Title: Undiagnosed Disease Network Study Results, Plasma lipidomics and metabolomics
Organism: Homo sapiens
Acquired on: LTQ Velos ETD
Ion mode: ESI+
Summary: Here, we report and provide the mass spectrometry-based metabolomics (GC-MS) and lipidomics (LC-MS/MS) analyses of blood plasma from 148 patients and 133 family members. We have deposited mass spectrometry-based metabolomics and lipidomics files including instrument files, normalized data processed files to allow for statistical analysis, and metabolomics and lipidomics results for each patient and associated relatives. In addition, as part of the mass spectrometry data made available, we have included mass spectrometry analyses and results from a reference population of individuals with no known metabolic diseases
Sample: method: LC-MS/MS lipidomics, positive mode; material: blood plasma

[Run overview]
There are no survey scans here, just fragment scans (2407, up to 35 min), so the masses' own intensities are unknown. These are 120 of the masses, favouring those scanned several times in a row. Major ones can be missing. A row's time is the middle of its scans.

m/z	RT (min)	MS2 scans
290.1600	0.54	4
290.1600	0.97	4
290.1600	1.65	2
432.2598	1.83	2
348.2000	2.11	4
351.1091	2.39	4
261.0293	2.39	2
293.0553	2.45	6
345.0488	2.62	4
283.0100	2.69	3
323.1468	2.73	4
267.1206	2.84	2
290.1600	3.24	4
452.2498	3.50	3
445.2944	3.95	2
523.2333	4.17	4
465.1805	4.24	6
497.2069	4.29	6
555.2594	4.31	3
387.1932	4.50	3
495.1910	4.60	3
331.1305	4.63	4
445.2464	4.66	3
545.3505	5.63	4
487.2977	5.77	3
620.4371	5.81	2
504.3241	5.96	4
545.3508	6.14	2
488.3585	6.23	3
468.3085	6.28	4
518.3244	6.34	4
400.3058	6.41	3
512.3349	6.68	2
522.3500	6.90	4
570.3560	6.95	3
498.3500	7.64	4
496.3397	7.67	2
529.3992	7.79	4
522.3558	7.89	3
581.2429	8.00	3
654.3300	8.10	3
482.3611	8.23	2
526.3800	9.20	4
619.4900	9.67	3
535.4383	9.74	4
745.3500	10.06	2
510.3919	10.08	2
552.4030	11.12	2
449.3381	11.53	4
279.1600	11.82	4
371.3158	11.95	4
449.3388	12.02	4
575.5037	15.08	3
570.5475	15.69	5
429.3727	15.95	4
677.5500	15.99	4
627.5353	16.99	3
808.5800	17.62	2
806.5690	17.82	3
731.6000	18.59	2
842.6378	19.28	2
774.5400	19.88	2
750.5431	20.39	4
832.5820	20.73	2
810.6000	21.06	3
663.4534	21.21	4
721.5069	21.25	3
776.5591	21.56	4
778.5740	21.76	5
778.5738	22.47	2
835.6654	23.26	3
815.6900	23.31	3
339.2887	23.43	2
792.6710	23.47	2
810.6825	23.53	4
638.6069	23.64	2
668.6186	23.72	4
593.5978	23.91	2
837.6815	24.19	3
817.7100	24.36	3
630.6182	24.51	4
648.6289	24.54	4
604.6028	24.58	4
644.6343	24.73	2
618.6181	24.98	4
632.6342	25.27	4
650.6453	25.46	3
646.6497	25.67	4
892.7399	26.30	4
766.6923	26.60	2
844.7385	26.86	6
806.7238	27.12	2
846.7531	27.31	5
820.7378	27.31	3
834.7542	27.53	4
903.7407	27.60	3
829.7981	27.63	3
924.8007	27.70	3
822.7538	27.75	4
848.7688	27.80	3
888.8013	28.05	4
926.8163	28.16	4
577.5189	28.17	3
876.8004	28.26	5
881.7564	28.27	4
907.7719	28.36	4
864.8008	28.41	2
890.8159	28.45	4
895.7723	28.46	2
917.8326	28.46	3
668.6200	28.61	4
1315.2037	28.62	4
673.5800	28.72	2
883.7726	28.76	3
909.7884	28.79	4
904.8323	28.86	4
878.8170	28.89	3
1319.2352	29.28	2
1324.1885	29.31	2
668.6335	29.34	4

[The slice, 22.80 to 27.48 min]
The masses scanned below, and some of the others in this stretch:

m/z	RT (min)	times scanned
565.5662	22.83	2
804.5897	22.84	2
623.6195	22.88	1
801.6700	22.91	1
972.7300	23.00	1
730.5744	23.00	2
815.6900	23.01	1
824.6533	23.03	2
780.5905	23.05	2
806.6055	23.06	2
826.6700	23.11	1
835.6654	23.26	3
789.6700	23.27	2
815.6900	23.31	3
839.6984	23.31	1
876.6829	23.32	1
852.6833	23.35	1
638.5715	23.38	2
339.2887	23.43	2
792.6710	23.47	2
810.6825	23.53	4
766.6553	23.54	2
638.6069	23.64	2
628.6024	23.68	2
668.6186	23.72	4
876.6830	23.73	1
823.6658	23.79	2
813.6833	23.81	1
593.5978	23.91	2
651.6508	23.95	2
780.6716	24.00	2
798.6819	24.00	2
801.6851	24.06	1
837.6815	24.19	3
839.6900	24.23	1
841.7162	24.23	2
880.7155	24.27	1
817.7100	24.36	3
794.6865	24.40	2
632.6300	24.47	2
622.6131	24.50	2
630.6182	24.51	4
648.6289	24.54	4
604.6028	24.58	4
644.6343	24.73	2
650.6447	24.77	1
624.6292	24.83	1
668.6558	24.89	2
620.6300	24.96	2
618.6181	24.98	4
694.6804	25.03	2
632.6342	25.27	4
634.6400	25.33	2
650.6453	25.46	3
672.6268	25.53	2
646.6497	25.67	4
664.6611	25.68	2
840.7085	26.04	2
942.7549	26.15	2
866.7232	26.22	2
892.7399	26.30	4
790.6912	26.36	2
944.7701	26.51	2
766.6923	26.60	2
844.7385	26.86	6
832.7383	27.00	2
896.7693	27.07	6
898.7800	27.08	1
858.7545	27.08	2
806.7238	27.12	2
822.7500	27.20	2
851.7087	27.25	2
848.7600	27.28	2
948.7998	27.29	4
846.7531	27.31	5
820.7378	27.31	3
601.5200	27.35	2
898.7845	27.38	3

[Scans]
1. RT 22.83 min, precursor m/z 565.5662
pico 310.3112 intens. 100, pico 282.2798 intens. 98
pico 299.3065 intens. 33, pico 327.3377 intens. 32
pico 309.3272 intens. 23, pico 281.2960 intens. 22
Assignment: [M+H]+ of C36H72N2O2; probably N-[2-(hexadecanoylamino)ethyl]octadecanamide, CCCCCCCCCCCCCCCCCC(=O)NCCNC(=O)CCCCCCCCCCCCCCC or a near isomer. Confidence 0.73.
Annotated peaks: 281.2960 = C18H37N2+ | 282.2798 = C18H36NO+ | 299.3065 = C18H39N2O+ | 309.3272 = C20H41N2+ | 310.3112 = C20H40NO+ | 327.3377 = C20H43N2O+

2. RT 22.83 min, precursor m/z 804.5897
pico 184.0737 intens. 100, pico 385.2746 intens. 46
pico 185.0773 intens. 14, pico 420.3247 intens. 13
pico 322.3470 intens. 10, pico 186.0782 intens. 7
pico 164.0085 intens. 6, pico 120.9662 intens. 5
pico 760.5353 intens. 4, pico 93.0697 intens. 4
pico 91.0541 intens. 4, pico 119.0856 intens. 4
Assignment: Ion formula C47H83NO7P+; adduct and structure open. Confidence 1.00. Class: Glycerophospholipids.
Annotated peaks: 91.0541 = C7H7+ | 93.0697 = C7H9+ | 119.0856 = C9H11+ | 184.0737 = C5H15NO4P+ | 322.3470 = C22H44N+ | 385.2746 = C25H37O3+

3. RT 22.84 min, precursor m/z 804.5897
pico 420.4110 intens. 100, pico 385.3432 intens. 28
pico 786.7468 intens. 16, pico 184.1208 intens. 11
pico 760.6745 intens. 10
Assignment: Ion formula C47H83NO7P+; adduct and structure open. A better scan would help confirm this. Some main peaks are unassigned, so the spectrum may be mixed.

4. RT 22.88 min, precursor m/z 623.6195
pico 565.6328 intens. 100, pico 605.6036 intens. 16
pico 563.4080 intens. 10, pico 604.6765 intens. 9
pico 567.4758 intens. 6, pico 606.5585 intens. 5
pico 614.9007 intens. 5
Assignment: Likely inorganic or metal-containing ion. A better scan would help confirm this. Confidence 0.78.

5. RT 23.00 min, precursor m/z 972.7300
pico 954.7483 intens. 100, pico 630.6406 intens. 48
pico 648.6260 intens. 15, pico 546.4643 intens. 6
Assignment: Ion formula C54H102NO13+; adduct and structure open. A better scan would help confirm this. Some main peaks are unassigned, so the spectrum may be mixed.

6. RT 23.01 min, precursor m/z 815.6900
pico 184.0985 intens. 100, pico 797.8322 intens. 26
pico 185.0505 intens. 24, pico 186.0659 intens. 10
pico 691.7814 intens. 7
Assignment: Ion formula probably C47H94N2O6P+. What was isolated is the M+2 isotope of that ion.

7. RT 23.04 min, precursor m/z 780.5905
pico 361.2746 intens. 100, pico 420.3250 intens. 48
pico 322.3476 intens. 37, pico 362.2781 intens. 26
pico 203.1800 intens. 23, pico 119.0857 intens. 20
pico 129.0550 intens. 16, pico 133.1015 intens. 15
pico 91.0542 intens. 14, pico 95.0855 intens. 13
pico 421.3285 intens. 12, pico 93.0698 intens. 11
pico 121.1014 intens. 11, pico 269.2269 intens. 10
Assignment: Ion formula C45H83NO7P+; adduct and structure open. Confidence 1.00.
Annotated peaks: 91.0542 = C7H7+ | 93.0698 = C7H9+ | 95.0855 = C7H11+ | 119.0857 = C9H11+ | 121.1014 = C9H13+ | 129.0550 = C6H9O3+ | 133.1015 = C10H13+ | 203.1800 = C15H23+ | 269.2269 = C20H29+ | 322.3476 = C22H44N+ | 361.2746 = C23H37O3+

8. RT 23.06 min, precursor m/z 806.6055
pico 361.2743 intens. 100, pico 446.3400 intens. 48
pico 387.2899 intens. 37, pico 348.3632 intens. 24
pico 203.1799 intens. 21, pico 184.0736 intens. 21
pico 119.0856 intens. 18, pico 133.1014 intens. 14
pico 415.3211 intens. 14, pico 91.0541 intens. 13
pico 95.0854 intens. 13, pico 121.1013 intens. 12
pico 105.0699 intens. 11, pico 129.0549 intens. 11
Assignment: Ion formula C47H85NO7P+; adduct and structure open. Confidence 0.97.
Annotated peaks: 91.0541 = C7H7+ | 95.0854 = C7H11+ | 105.0699 = C8H9+ | 119.0856 = C9H11+ | 121.1013 = C9H13+ | 129.0549 = C6H9O3+ | 133.1014 = C10H13+ | 184.0736 = C5H15NO4P+ | 203.1799 = C15H23+ | 348.3632 = C24H46N+ | 361.2743 = C23H37O3+ | 387.2899 = C25H39O3+ | 415.3211 = C27H43O3+ | 446.3400 = C24H49NO4P+

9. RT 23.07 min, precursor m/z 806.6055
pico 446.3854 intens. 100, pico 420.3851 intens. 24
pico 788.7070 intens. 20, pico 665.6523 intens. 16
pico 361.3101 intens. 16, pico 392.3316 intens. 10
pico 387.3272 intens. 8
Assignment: Ion formula C47H85NO7P+; adduct and structure open. A better scan would help confirm this.

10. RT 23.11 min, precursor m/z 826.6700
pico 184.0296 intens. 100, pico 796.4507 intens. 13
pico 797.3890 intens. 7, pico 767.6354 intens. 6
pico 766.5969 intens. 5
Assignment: Ion formula probably C48H93NO7P+. A better scan would help confirm this.

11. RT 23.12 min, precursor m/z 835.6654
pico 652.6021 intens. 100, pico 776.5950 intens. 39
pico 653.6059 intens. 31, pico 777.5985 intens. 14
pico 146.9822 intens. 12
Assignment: Likely formula C47H93N2O6P ([M+Na]+, ion C47H93N2NaO6P+). Confidence 0.95.
Annotated peaks: 146.9822 = C2H5NaO4P+ | 776.5950 = C44H84NNaO6P+ loss of C3H9N

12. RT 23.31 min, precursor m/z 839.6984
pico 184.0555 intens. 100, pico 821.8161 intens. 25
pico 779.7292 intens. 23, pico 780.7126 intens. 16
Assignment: Ion formula probably C49H96N2O6P+. A better scan would help confirm this. Some main peaks are unassigned, so the spectrum may be mixed.

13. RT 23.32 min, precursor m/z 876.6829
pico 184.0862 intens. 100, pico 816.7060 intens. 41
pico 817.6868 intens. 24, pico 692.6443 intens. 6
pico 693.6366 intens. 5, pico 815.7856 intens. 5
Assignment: Ion formula probably C52H95NO7P+. A better scan would help confirm this. Confidence 0.70.
Annotated peaks: 817.6868 = C51H94O5P+ loss of CHNO2

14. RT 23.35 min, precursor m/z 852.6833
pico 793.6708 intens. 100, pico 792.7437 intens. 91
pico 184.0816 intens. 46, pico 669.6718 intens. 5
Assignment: Ion formula probably C50H95NO7P+. A better scan would help confirm this.

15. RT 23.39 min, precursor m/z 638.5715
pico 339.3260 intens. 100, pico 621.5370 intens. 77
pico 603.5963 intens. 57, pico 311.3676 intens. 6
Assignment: Ion formula probably C39H76NO5+.

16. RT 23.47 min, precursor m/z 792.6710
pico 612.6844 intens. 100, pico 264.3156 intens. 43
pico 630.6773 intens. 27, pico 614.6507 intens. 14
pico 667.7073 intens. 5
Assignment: Ion formula C48H90NO7+; adduct and structure open. A better scan would help confirm this. Some main peaks are unassigned, so the spectrum may be mixed.

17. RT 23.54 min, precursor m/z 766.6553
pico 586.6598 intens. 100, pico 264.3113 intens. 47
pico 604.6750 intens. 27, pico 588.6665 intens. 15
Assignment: Ion formula C46H88NO7+; adduct and structure open. A better scan would help confirm this.

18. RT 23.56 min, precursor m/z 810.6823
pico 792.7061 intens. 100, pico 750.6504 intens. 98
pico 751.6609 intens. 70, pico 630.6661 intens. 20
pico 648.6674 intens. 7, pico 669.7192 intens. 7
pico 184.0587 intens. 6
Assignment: Ion formula probably C48H92NO8+. A better scan would help confirm this. Some main peaks are unassigned, so the spectrum may be mixed.

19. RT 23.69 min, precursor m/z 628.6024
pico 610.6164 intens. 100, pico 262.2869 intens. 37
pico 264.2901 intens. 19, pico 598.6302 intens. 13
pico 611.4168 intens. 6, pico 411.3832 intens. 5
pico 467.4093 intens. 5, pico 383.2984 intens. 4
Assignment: Ion formula C42H78NO2+; adduct and structure open. A better scan would help confirm this. Some main peaks are unassigned, so the spectrum may be mixed.

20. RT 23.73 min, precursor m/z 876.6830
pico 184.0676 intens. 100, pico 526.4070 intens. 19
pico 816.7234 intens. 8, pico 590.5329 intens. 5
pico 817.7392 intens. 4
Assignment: Ion formula probably C52H95NO7P+. A better scan would help confirm this. Some main peaks are unassigned, so the spectrum may be mixed.

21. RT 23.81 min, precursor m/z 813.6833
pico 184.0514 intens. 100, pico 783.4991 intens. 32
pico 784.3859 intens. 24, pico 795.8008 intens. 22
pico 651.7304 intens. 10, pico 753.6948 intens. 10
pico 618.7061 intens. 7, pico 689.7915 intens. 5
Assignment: Probably SM 42:2;O2, C47H93N2O6P, as [M+H]+. A better scan would help confirm this. Confidence 0.75.

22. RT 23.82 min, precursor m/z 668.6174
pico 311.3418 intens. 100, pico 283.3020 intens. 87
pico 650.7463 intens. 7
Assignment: Ion formula probably C41H82NO5+. A better scan would help confirm this.

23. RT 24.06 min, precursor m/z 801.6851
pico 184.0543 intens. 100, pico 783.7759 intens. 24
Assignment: Ion formula probably C46H94N2O6P+. A better scan would help confirm this. Some main peaks are unassigned, so the spectrum may be mixed.

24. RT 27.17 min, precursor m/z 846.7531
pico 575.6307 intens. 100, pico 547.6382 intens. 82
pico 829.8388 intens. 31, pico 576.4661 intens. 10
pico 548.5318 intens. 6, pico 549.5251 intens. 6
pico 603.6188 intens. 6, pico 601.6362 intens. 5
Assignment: Ion formula probably C53H100NO6+. A better scan would help confirm this.

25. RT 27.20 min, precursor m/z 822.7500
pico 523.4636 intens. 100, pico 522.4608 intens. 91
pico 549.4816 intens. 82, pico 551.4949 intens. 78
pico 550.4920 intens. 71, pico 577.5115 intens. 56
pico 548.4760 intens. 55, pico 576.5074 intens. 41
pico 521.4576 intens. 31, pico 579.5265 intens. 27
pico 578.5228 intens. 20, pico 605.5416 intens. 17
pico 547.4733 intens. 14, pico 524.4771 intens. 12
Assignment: Ion formula probably C51H100NO6+. A better scan would help confirm this.

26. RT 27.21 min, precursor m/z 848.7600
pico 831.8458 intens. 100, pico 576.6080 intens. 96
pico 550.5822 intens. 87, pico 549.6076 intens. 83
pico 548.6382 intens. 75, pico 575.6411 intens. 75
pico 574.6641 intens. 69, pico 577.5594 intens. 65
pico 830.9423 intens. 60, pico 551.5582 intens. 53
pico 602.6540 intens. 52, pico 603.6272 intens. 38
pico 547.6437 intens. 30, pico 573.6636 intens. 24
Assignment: Ion formula probably C53H100NO6+. What was isolated is the M+2 isotope of that ion.

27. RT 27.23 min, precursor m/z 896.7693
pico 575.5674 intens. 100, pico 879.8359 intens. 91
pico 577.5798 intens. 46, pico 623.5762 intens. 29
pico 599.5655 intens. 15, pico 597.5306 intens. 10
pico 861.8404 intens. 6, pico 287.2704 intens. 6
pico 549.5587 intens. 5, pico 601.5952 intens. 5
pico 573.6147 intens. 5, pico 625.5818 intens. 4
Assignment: Ion formula probably C57H102NO6+.

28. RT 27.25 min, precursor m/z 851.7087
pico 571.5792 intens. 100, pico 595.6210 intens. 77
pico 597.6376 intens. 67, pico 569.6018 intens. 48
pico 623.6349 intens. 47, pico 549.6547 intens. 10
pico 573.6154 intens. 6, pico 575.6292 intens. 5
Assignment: Likely formula C53H96O6 ([M+Na]+, ion C53H96NaO6+). A better scan would help confirm this. Confidence 0.87.
Annotated peaks: 595.6210 = C43H79+ | 623.6349 = C41H83O3+

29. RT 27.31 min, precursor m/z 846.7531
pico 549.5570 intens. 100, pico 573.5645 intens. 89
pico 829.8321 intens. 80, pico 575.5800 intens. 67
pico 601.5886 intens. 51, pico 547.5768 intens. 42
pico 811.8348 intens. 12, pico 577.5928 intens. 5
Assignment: Appears at about the same time as scan 28, and together they fit one molecule, C53H96O6, as [M+Na]+ there and [M+NH4]+ here. The ion is then C53H100NO6+.

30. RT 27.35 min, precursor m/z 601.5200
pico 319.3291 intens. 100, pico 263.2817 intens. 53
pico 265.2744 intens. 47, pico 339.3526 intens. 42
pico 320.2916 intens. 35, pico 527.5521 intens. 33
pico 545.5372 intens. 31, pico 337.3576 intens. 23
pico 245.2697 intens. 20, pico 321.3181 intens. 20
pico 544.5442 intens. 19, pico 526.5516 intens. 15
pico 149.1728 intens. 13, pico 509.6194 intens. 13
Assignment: Ion formula probably C39H69O4+. A better scan would help confirm this.

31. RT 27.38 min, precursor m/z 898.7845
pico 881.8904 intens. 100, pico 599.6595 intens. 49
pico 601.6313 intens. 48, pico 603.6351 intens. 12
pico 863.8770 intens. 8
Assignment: Ion formula C57H104NO6+; adduct and structure open. A better scan would help confirm this.

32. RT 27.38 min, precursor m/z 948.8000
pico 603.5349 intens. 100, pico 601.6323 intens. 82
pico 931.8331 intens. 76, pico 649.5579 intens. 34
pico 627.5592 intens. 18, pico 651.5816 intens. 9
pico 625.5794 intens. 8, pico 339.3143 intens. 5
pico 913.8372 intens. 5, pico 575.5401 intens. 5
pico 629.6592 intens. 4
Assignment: Ion formula probably C61H106NO6+.

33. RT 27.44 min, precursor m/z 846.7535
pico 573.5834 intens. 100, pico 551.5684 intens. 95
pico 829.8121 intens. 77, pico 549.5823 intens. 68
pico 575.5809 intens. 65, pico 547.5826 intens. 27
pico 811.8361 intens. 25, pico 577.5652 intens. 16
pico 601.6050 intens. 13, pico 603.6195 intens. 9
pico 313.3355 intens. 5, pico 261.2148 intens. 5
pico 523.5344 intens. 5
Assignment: Comes out with scan 28, and together they fit one molecule, C53H96O6, as [M+Na]+ there and [M+NH4]+ here. So this ion is probably C53H100NO6+.

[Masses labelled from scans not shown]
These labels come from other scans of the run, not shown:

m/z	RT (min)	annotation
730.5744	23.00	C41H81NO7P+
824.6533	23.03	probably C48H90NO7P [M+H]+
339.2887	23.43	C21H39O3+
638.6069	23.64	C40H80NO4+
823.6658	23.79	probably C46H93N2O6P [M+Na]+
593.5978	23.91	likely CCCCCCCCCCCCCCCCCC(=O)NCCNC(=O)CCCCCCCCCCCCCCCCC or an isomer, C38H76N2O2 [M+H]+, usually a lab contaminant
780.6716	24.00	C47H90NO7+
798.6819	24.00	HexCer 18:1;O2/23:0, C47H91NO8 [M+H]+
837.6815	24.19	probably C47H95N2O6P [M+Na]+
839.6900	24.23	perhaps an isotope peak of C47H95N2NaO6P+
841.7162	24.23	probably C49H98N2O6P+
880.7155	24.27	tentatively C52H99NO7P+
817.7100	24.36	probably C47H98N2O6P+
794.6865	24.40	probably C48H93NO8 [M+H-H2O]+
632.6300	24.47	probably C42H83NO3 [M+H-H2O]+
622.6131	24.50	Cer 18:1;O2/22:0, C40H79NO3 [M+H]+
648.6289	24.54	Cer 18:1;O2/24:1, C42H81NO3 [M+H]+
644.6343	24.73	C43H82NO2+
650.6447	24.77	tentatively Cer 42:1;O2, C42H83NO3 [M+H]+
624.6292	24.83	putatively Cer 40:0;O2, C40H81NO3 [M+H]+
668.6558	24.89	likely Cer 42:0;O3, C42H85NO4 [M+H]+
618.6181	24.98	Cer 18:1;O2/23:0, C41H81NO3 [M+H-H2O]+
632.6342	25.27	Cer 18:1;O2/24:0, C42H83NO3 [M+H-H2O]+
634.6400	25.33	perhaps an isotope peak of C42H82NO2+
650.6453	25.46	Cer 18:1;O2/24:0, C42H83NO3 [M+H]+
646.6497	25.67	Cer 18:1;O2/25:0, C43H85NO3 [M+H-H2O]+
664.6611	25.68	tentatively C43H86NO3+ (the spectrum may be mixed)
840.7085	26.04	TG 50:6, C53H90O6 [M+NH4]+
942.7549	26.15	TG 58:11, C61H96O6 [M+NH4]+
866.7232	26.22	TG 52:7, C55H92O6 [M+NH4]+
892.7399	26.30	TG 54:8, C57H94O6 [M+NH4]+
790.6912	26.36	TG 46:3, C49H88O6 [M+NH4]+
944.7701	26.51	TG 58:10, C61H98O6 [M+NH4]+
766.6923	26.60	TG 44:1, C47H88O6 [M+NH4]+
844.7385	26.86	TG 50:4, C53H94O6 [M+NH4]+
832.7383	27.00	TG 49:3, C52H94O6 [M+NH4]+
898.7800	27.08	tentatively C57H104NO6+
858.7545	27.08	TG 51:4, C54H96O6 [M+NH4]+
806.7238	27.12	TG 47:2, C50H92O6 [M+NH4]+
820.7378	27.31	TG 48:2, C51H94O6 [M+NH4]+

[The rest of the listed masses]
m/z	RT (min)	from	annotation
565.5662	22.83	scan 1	likely N-[2-(hexadecanoylamino)ethyl]octadecanamide or an isomer, C36H72N2O2 [M+H]+, usually a lab contaminant
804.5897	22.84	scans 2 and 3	C47H83NO7P+
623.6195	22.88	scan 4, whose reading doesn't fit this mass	unknown
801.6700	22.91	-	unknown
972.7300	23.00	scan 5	probably C54H102NO13+ (the spectrum may be mixed)
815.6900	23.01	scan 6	perhaps an isotope peak of C47H94N2O6P+
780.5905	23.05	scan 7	C45H83NO7P+
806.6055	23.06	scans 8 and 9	C47H85NO7P+
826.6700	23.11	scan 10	tentatively C48H93NO7P+
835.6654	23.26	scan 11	probably C47H93N2O6P [M+Na]+
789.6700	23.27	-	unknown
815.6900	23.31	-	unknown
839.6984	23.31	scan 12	tentatively C49H96N2O6P+ (the spectrum may be mixed)
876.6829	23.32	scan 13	tentatively C52H95NO7P+
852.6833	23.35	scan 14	tentatively C50H95NO7P+
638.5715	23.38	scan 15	tentatively C39H76NO5+
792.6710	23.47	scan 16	probably C48H90NO7+ (the spectrum may be mixed)
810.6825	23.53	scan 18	tentatively C48H92NO8+ (the spectrum may be mixed)
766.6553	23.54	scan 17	probably C46H88NO7+
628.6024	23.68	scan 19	probably C42H78NO2+ (the spectrum may be mixed)
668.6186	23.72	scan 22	tentatively C41H82NO5+
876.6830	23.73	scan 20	tentatively C52H95NO7P+ (the spectrum may be mixed)
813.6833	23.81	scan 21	likely SM 42:2;O2, C47H93N2O6P [M+H]+
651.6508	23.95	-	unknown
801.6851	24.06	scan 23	tentatively C46H94N2O6P+ (the spectrum may be mixed)
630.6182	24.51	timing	probably [M+H-H2O]+ of the molecule that gives 648.6289 (Cer 18:1;O2/24:1)
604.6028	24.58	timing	probably [M+H-H2O]+ of the molecule that gives 622.6131 (Cer 18:1;O2/22:0)
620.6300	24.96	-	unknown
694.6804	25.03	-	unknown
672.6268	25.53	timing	probably [M+Na]+ of the molecule that gives 650.6453 (Cer 18:1;O2/24:0)
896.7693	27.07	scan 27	tentatively C57H102NO6+
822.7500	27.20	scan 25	tentatively C51H100NO6+
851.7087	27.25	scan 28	probably C53H96O6 [M+Na]+
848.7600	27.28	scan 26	perhaps an isotope peak of C53H100NO6+
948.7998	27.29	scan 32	tentatively C61H106NO6+
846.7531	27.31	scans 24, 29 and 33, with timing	probably [M+NH4]+ of the molecule that gives 851.7087 (C53H96O6)
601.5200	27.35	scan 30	tentatively C39H69O4+
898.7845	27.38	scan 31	probably C57H104NO6+

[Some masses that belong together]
- At 24.50 min, 2 masses probably come from one molecule, Cer 18:1;O2/22:0 (C40H79NO3): 622.6131 [M+H]+ and 604.6028 [M+H-H2O]+.
- At 24.54 min, 2 masses probably come from one molecule, Cer 18:1;O2/24:1 (C42H81NO3): 648.6289 [M+H]+ and 630.6182 [M+H-H2O]+.
- At 25.46 min, 2 masses probably come from one molecule, Cer 18:1;O2/24:0 (C42H83NO3): 650.6453 [M+H]+ and 672.6268 [M+Na]+.
- At 27.25 min, 2 masses probably come from one molecule, C53H96O6: 851.7087 [M+Na]+ and 846.7531 [M+NH4]+.